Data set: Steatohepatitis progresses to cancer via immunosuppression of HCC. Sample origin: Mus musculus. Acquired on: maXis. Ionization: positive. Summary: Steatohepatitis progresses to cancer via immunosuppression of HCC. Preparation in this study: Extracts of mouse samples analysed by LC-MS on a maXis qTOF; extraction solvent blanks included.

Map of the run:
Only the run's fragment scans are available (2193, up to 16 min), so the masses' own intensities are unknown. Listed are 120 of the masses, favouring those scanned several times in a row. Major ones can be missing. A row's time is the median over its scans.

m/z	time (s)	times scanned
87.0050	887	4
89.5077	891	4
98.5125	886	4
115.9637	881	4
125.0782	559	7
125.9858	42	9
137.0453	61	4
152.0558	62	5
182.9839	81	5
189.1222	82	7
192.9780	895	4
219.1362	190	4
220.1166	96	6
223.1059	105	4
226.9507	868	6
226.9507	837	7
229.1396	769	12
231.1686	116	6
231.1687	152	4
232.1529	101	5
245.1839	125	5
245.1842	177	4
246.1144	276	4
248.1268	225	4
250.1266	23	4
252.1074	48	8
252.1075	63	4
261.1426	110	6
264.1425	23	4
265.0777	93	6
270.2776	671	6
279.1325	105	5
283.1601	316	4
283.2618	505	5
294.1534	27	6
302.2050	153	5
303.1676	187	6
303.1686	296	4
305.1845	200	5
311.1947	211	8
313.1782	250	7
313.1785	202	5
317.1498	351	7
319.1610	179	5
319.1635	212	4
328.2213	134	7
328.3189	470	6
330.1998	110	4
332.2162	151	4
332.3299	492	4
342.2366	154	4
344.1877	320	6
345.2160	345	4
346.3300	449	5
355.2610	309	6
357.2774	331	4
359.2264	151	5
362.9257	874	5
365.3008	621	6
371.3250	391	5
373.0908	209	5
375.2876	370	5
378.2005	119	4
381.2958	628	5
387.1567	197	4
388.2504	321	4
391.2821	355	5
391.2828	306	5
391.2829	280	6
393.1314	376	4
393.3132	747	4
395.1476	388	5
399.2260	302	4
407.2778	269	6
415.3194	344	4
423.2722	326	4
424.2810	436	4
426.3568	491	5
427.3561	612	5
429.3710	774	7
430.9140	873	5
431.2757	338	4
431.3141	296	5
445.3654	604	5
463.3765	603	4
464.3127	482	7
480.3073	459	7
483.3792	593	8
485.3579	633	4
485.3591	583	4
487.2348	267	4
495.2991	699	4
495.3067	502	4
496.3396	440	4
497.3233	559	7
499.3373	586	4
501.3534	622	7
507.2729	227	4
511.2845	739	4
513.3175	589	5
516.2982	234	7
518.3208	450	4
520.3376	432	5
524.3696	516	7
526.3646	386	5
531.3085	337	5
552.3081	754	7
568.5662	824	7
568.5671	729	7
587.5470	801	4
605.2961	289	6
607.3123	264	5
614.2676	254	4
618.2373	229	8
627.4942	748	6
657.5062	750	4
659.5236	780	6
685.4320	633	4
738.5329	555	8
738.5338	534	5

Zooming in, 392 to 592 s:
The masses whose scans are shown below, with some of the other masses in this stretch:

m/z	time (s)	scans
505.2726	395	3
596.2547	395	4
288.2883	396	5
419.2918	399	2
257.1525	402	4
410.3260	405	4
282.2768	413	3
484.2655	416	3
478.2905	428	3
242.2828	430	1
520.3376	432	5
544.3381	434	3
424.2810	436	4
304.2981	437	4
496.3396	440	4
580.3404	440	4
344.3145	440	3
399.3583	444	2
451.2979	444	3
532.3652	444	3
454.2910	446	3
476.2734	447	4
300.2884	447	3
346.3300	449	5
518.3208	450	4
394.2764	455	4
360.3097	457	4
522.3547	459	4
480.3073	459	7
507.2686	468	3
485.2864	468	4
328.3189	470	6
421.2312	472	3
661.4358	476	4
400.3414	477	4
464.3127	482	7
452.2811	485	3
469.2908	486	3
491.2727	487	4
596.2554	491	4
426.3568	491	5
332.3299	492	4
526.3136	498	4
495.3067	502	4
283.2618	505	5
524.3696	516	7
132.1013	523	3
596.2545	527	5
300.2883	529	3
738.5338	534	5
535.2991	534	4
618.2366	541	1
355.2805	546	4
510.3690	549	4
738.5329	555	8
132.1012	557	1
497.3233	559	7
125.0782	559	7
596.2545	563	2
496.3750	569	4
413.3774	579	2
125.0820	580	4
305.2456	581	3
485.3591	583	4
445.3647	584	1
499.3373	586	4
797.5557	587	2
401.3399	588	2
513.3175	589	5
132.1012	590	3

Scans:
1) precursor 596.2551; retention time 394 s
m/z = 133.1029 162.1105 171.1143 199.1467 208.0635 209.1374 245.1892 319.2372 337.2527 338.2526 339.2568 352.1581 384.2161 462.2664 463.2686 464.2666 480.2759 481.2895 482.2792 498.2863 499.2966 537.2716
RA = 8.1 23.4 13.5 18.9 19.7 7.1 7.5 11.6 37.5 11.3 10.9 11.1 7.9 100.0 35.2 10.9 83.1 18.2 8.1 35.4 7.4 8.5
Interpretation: [M+H]+ of C26H45NO10S2; a weak lead is 3-Sulfocholyltaurine, CC(CCC(=O)NCCS(=O)(=O)O)C1CCC2C3C(O)CC4CC(OS(=O)(=O)O)CCC4(C)C3CC(O)C12C or something close to it. Estimated probability 0.51. Class: Steroids and steroid derivatives.
Possible structures for C26H45NO10S2 [M+H]+ (probability): 3-Sulfocholyltaurine, CC(CCC(=O)NCCS(=O)(=O)O)C1CCC2C3C(O)CC4CC(OS(=O)(=O)O)CCC4(C)C3CC(O)C12C: 0.32; CC(CCC(=O)NCCS(=O)(=O)O)C1CCC2C3C(OS(=O)(=O)O)CC4CC(O)CCC4(C)C3CC(O)C12C: 0.07; CC(CCC(=O)NCCS(=O)(=O)O)C1CCC2C3C(OS(=O)(=O)O)C(O)C4CC(O)CCC4(C)C3CCC12C: 0.03; something else: 0.58
Peak assignments: 537.2716: C25H45O10S+ (loss of CHNS); 498.2863: C26H44NO6S+ (loss of H2O4S); 464.2666: C22H42NO7S+; 338.2526: C16H36NO6+; 245.1892: C17H25O+; 209.1374: C9H21O5+; 208.0635: C7H14NO4S+; 199.1467: C15H19+; 162.1105: C7H16NO3+; 133.1029: C7H17S+

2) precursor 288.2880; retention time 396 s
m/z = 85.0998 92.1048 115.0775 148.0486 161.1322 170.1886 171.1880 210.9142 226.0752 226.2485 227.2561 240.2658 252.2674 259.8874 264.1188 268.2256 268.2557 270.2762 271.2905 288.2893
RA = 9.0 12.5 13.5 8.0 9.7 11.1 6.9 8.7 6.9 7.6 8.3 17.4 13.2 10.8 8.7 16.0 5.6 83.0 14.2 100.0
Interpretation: Tentative composition C17H38NO2+. Estimated probability 0.85.
Peak assignments: 288.2893: precursor; 270.2762: C17H36NO+ (loss of H2O); 252.2674: C17H34N+ (loss of 2 H2O); 240.2658: C16H34N+ (loss of CH4O2); 170.1886: C11H24N+; 85.0998: C6H13+

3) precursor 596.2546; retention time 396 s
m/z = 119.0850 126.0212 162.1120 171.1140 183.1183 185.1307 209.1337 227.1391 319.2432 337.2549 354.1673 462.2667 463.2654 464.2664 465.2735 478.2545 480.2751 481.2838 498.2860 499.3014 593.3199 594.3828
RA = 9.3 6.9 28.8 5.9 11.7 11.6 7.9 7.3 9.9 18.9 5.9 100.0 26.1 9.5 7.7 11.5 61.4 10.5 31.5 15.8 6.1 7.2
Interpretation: [M+H]+ of C26H45NO10S2; a weak lead is 3-Sulfocholyltaurine, CC(CCC(=O)NCCS(=O)(=O)O)C1CCC2C3C(O)CC4CC(OS(=O)(=O)O)CCC4(C)C3CC(O)C12C or something close to it. Estimated probability 0.51. Class: Steroids and steroid derivatives.
Possible structures for C26H45NO10S2 [M+H]+ (probability): 3-Sulfocholyltaurine, CC(CCC(=O)NCCS(=O)(=O)O)C1CCC2C3C(O)CC4CC(OS(=O)(=O)O)CCC4(C)C3CC(O)C12C: 0.32; CC(CCC(=O)NCCS(=O)(=O)O)C1CCC2C3C(OS(=O)(=O)O)CC4CC(O)CCC4(C)C3CC(O)C12C: 0.07; CC(CCC(=O)NCCS(=O)(=O)O)C1CCC2C3C(OS(=O)(=O)O)C(O)C4CC(O)CCC4(C)C3CCC12C: 0.03; something else: 0.58
Peak assignments: 498.2860: C26H44NO6S+ (loss of H2O4S); 481.2838: C23H45O8S+; 209.1337: C13H21S+; 185.1307: C14H17+; 183.1183: C11H19S+; 162.1120: C7H16NO3+; 126.0212: C2H8NO3S+; 119.0850: C9H11+

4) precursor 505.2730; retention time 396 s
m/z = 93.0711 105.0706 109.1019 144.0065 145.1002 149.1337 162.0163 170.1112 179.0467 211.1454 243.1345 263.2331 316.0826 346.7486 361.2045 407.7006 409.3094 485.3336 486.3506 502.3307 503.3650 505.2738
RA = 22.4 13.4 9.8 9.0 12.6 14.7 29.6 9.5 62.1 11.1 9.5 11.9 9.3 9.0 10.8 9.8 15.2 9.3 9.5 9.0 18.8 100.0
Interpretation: Small ions: 145.1002 C11H13+, 109.1019 C8H13+, 105.0706 C8H9+. No confident formula. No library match.

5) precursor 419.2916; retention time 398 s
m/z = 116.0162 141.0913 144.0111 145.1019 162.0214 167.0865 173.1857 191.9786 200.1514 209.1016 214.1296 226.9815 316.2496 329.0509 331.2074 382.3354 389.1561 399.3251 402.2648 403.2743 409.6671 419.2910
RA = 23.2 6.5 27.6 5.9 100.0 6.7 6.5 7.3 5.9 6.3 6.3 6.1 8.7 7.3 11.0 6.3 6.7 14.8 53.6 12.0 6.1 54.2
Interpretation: Losses from the precursor: NH3 to 402.2648. Small ions: 141.0913 C8H13O2+. No confident formula. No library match.

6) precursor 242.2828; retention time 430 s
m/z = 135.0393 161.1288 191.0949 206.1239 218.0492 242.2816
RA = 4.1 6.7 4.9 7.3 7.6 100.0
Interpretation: Tentative composition C16H36N+.

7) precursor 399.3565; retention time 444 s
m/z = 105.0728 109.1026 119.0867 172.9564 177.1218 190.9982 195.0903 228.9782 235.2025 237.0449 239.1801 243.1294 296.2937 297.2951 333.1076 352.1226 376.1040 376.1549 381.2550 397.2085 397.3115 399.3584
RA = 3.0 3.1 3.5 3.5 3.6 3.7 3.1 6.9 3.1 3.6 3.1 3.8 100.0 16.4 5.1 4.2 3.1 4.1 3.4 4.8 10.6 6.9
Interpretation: Likely formula C23H46N2O3 ([M+H]+, ion C23H47N2O3+). Estimated probability 0.86. Class: Carboxylic acids and derivatives.
Possible structures for C23H46N2O3 [M+H]+ (probability): pendecamaine, CCCCCCCCCCCCCCCC(=O)NCCC[N+](C)(C)CC(=O)[O-]: 0.47; something else: 0.53
Peak assignments: 399.3584: precursor; 296.2937: C19H38NO+

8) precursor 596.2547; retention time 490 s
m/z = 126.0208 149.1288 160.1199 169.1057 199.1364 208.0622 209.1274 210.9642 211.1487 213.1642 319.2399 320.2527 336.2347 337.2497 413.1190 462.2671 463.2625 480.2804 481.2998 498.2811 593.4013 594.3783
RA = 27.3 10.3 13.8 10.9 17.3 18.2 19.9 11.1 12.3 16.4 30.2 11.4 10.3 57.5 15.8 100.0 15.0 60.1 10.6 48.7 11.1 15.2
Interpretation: [M+H]+ of C26H45NO10S2; a weak lead is 3-Sulfocholyltaurine, CC(CCC(=O)NCCS(=O)(=O)O)C1CCC2C3C(O)CC4CC(OS(=O)(=O)O)CCC4(C)C3CC(O)C12C or something close to it. Estimated probability 0.51. Class: Steroids and steroid derivatives.
Possible structures for C26H45NO10S2 [M+H]+ (probability): 3-Sulfocholyltaurine, CC(CCC(=O)NCCS(=O)(=O)O)C1CCC2C3C(O)CC4CC(OS(=O)(=O)O)CCC4(C)C3CC(O)C12C: 0.21; CC(CCC(=O)NCCS(=O)(=O)O)C1CCC2C3C(OS(=O)(=O)O)CC4CC(O)CCC4(C)C3CC(O)C12C: 0.06; something else: 0.73
Peak assignments: 337.2497: C24H33O+; 319.2399: C24H31+; 213.1642: C16H21+; 208.0622: C7H14NO4S+; 126.0208: C2H8NO3S+

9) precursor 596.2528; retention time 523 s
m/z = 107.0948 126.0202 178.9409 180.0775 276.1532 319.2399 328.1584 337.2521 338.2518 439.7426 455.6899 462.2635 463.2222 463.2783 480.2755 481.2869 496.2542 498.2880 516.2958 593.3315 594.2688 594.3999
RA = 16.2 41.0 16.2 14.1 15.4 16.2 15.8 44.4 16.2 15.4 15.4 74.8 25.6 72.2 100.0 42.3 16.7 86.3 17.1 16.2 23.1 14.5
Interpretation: Tentative composition C26H46NO10S2+. Estimated probability 0.83. Class: Steroids and steroid derivatives.
Possible structures for C26H45NO10S2 [M+H]+ (probability): 3-Sulfocholyltaurine, CC(CCC(=O)NCCS(=O)(=O)O)C1CCC2C3C(O)CC4CC(OS(=O)(=O)O)CCC4(C)C3CC(O)C12C: 0.06; CC(CCC(=O)NCCS(=O)(=O)O)C1CCC2C3C(OS(=O)(=O)O)CC4CC(O)CCC4(C)C3CC(O)C12C: 0.03; CC(CCC(=O)NCCS(=O)(=O)O)C1CCC2C3C(OS(=O)(=O)O)C(O)C4CC(O)CCC4(C)C3CCC12C: 0.03; something else: 0.88
Peak assignments: 516.2958: C26H46NO7S+ (loss of SO3); 498.2880: C26H44NO6S+ (loss of H2O4S); 319.2399: C24H31+; 126.0202: C2H8NO3S+

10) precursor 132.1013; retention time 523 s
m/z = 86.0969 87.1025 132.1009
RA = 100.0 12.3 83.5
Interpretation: Likely formula C6H13NO2 ([M+H]+, ion C6H14NO2+). Estimated probability 0.99. Class: Carboxylic acids and derivatives.
Possible structures for C6H13NO2 [M+H]+ (probability): Leucine, CC(C)CC(N)C(=O)O: 0.28; Isoleucine, CCC(C)C(N)C(=O)O: 0.08; something else: 0.64
Peak assignments: 132.1009: precursor; 86.0969: C5H12N+ (loss of CH2O2)

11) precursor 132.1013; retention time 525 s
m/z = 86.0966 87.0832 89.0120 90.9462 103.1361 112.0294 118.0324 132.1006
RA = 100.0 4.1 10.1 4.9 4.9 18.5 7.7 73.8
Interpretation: Likely formula C6H13NO2 ([M+H]+, ion C6H14NO2+). Estimated probability 0.99. Class: Carboxylic acids and derivatives.
Possible structures for C6H13NO2 [M+H]+ (probability): Isoleucine, CCC(C)C(N)C(=O)O: 0.18; Leucine, CC(C)CC(N)C(=O)O: 0.04; something else: 0.78
Peak assignments: 132.1006: precursor; 86.0966: C5H12N+ (loss of CH2O2)

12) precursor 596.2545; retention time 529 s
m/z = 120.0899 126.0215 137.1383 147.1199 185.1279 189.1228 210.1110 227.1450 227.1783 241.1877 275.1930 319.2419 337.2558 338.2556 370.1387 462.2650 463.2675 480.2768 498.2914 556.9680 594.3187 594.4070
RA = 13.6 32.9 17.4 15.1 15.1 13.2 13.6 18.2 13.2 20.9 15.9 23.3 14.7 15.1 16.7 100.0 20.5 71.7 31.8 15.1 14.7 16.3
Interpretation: Ion formula C26H46NO10S2+; adduct and structure open. Estimated probability 0.98. Class: Steroids and steroid derivatives.
Possible structures for C26H45NO10S2 [M+H]+ (probability): 3-Sulfocholyltaurine, CC(CCC(=O)NCCS(=O)(=O)O)C1CCC2C3C(O)CC4CC(OS(=O)(=O)O)CCC4(C)C3CC(O)C12C: 0.19; CC(CCC(=O)NCCS(=O)(=O)O)C1CCC2C3C(OS(=O)(=O)O)C(O)C4CC(O)CCC4(C)C3CCC12C: 0.04; CC(CCC(=O)NCCS(=O)(=O)O)C1CCC2C3C(OS(=O)(=O)O)CC4CC(O)CCC4(C)C3CC(O)C12C: 0.04; something else: 0.73
Peak assignments: 227.1783: C17H23+; 227.1450: C13H23OS+; 210.1110: C11H16NO3+; 147.1199: C8H19S+; 126.0215: C2H8NO3S+

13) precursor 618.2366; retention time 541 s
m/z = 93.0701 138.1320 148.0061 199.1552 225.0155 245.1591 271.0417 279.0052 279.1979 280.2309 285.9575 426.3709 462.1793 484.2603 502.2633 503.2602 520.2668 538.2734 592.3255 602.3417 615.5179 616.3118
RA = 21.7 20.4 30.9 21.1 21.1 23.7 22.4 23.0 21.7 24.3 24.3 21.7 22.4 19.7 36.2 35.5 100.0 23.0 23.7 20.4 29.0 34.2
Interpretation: Tentative composition C26H45NNaO10S2+. Estimated probability 0.61. Class: Steroids and steroid derivatives.
Peak assignments: 520.2668: C26H43NNaO6S+ (loss of H2O4S); 279.1979: C14H31O3S+; 148.0061: C4H6NO3S+; 93.0701: C7H9+

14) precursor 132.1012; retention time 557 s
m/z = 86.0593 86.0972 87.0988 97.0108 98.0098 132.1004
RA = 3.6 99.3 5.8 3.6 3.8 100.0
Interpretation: Likely formula C6H13NO2 ([M+H]+, ion C6H14NO2+). Estimated probability 0.99. Class: Carboxylic acids and derivatives.
Possible structures for C6H13NO2 [M+H]+ (probability): 2-(propylamino)propanoic acid, CCCNC(C)C(=O)O: 0.07; Leucine, CC(C)CC(N)C(=O)O: 0.07; something else: 0.86
Peak assignments: 132.1004: precursor; 86.0972: C5H12N+ (loss of CH2O2)

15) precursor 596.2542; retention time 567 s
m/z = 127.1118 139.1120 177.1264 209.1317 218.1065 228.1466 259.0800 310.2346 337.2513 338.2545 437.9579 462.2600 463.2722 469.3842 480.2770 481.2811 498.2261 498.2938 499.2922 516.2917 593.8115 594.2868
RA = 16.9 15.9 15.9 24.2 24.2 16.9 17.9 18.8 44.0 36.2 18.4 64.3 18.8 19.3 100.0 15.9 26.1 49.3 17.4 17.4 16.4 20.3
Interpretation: Tentative composition C26H46NO10S2+. Estimated probability 0.86. Class: Steroids and steroid derivatives.
Peak assignments: 463.2722: C23H43O7S+; 338.2545: C16H36NO6+; 337.2513: C24H33O+; 310.2346: C18H32NO3+; 209.1317: C16H17+; 177.1264: C12H17O+; 139.1120: C9H15O+; 127.1118: C8H15O+

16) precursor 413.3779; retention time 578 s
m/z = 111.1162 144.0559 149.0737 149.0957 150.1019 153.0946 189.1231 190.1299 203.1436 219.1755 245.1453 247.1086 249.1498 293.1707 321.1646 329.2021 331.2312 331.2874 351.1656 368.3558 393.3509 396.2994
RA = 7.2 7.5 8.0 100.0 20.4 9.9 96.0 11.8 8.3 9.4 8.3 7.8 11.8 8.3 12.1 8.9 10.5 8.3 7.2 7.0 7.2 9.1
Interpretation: Tentative composition C29H49O+. This ion alone may not settle the call.

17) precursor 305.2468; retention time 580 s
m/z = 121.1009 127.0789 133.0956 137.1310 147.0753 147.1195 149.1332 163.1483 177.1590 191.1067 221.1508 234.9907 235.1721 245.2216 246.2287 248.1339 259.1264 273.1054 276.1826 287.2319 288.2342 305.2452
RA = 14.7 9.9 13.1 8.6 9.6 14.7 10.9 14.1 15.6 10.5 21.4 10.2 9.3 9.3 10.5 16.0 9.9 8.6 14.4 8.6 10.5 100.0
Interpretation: Ion formula C20H33O2+; adduct and structure open.

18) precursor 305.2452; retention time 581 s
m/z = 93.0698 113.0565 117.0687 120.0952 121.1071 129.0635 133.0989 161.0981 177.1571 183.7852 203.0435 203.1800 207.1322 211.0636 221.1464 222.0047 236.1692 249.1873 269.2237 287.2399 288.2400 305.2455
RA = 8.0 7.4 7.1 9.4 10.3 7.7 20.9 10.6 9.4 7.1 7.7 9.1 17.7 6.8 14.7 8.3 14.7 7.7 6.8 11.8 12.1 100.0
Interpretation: Tentative composition C20H33O2+. Some main peaks are unassigned, so the spectrum may be mixed.

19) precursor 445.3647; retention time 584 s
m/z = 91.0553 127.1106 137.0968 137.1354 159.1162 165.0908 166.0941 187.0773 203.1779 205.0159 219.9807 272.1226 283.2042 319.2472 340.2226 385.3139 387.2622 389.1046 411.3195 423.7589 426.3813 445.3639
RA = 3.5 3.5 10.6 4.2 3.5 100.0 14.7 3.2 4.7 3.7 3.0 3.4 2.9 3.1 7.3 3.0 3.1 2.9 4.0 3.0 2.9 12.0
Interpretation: Likely formula C29H48O3 ([M+H]+, ion C29H49O3+). Estimated probability 0.85. Class: Prenol lipids. A better scan would help confirm this.
Possible structures for C29H48O3 [M+H]+ (probability): Cc1c(C)c2c(c(C)c1O)CCC(C)(CCCC(C)CCCC(C)CCCC(C)C=O)O2 (in silico): 0.08; Cc1c(C)c2c(c(C)c1O)CCC(C)(CCCC(C)CCCC(C)CCCC1(C)CO1)O2 (in silico): 0.04; Cc1c(C)c2c(c(C)c1O)CC(=O)C(C)(CCCC(C)CCCC(C)CCCC(C)C)O2: 0.03; something else: 0.85
Peak assignments: 445.3639: precursor; 203.1779: C15H23+; 165.0908: C10H13O2+; 137.0968: C9H13O+

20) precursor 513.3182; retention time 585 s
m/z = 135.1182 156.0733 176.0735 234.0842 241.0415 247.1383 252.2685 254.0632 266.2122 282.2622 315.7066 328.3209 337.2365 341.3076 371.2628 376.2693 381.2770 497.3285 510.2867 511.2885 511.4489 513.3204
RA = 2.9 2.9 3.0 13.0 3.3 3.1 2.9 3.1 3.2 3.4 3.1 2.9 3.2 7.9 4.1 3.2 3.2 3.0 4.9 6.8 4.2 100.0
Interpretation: Tentative composition C29H46NaO6+. A better scan would help confirm this.

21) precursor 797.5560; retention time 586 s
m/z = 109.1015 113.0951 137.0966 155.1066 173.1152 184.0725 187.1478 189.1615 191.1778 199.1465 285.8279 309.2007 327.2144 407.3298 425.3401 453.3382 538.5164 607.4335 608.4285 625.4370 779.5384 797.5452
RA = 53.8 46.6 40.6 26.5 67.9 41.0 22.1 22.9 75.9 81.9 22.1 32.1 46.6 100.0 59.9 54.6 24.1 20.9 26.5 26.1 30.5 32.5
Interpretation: Small ions: 137.0966 C9H13O+, 109.1015 C8H13+. No confident formula. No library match.

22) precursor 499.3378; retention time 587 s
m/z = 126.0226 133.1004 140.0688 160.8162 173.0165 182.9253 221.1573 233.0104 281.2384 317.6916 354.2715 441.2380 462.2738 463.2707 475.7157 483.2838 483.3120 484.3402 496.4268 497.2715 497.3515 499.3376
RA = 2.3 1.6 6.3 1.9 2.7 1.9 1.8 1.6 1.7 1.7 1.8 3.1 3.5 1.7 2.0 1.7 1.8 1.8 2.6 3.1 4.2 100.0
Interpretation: Small ions: 133.1004 C10H13+. No confident formula. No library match.

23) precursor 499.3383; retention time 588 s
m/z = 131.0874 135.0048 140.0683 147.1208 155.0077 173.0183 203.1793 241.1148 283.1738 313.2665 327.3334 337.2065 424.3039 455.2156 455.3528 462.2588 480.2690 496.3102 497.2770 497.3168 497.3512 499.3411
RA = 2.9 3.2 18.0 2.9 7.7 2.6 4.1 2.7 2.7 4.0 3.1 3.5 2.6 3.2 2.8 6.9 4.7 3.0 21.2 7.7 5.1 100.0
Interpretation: Losses from the precursor: C2H5NO2 to 424.3039. No confident formula. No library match.

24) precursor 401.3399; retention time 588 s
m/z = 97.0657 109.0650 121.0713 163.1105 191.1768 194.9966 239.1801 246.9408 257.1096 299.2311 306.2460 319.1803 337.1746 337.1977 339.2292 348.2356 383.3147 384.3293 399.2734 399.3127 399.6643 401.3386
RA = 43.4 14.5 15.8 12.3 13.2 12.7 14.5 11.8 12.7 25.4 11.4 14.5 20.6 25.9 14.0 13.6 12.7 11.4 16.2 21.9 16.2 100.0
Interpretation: Tentative composition C27H45O2+. Some main peaks are unassigned, so the spectrum may be mixed.

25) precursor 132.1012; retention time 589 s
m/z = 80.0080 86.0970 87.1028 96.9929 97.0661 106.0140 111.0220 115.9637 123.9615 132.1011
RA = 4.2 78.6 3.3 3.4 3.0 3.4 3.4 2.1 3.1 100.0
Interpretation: [M+H]+ of C6H13NO2; a weak lead is Leucine, CC(C)CC(N)C(=O)O or something close to it. Estimated probability 0.63. Class: Carboxylic acids and derivatives.
Peak assignments: 132.1011: precursor; 86.0970: C5H12N+ (loss of CH2O2)

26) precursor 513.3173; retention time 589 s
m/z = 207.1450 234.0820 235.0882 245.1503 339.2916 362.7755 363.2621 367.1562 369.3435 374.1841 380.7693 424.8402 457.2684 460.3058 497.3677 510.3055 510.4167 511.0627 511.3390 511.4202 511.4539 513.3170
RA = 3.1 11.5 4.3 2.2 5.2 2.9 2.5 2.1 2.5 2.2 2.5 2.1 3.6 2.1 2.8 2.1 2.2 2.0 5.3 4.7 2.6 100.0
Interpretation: Tentative composition C29H46NaO6+. A better scan would help confirm this.

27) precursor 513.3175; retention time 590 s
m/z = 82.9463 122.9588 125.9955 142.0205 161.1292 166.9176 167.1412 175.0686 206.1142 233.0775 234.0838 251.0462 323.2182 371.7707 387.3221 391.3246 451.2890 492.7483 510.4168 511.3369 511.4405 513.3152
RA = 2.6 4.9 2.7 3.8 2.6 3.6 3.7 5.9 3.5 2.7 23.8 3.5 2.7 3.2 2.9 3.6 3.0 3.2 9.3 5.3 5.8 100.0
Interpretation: Tentative composition C29H46NaO6+. A better scan would help confirm this.

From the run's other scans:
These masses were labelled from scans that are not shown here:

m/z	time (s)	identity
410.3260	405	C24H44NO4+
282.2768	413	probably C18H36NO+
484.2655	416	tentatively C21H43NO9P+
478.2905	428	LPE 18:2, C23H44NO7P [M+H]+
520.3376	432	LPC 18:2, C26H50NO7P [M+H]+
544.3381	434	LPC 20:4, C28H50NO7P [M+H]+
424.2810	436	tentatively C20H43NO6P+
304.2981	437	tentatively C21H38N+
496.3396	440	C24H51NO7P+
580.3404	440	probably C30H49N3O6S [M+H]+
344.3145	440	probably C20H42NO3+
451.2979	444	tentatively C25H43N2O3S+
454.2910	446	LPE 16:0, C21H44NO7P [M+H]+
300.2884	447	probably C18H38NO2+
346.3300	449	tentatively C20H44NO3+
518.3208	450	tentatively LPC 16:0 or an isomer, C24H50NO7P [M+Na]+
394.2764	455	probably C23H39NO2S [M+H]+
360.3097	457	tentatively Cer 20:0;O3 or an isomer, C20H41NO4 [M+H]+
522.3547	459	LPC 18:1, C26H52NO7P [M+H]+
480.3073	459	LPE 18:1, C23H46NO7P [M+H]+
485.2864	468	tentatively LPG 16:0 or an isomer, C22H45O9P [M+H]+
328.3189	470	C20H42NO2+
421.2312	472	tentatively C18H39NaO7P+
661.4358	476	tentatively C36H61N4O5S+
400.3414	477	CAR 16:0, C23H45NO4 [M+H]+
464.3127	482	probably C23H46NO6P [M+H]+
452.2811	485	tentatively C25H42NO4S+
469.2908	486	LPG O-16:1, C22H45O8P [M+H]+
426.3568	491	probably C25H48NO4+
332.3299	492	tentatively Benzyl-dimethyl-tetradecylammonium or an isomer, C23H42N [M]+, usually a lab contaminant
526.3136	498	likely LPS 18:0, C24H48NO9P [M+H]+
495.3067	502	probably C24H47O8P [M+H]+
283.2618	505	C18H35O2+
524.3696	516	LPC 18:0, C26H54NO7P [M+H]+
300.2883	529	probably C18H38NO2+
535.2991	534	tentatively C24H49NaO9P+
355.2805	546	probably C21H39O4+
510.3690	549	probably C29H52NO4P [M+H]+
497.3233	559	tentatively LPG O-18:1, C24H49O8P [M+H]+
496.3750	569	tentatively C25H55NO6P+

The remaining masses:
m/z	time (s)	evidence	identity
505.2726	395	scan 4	unknown
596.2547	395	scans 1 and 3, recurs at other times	tentatively 3-Sulfocholyltaurine or an isomer, C26H45NO10S2 [M+H]+ (perhaps background, or a peak's tail)
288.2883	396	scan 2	tentatively C17H38NO2+
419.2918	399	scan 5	unknown
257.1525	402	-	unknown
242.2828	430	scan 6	tentatively C16H36N+
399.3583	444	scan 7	probably C23H46N2O3 [M+H]+
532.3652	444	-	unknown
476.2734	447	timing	probably [M+Na]+ of the molecule that gives 454.2910 (LPE 16:0)
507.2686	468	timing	probably [M+Na]+ of the molecule that gives 485.2864 (tentatively LPG 16:0 or an isomer)
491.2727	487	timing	probably [M+Na]+ of the molecule that gives 469.2908 (LPG O-16:1)
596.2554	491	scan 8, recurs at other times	tentatively 3-Sulfocholyltaurine or an isomer, C26H45NO10S2 [M+H]+ (perhaps background, or a peak's tail)
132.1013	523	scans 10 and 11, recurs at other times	probably C6H13NO2 [M+H]+ (perhaps background, or a peak's tail)
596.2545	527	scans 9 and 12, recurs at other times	tentatively C26H46NO10S2+ (perhaps background, or a peak's tail)
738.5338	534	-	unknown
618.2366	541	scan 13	tentatively C26H45NNaO10S2+
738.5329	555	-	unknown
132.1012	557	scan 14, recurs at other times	probably C6H13NO2 [M+H]+ (perhaps background, or a peak's tail)
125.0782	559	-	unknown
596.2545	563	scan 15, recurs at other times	tentatively C26H46NO10S2+ (perhaps background, or a peak's tail)
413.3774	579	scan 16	tentatively C29H49O+
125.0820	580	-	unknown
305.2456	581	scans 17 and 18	probably C20H33O2+
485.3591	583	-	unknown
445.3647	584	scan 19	probably C29H48O3 [M+H]+
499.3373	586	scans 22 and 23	unknown
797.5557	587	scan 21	unknown
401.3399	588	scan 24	tentatively C27H45O2+ (the spectrum may be mixed)
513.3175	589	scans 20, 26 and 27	tentatively C29H46NaO6+
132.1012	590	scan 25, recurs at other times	tentatively Leucine or an isomer, C6H13NO2 [M+H]+ (perhaps background, or a peak's tail)

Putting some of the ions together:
- At 446 s, 2 masses probably come from one molecule, LPE 16:0 (C21H44NO7P): 454.2910 [M+H]+ and 476.2734 [M+Na]+.
- At 468 s, 2 masses probably come from one molecule, tentatively LPG 16:0 or an isomer (C22H45O9P): 485.2864 [M+H]+ and 507.2686 [M+Na]+.
- At 486 s, 2 masses probably come from one molecule, LPG O-16:1 (C22H45O8P): 469.2908 [M+H]+ and 491.2727 [M+Na]+.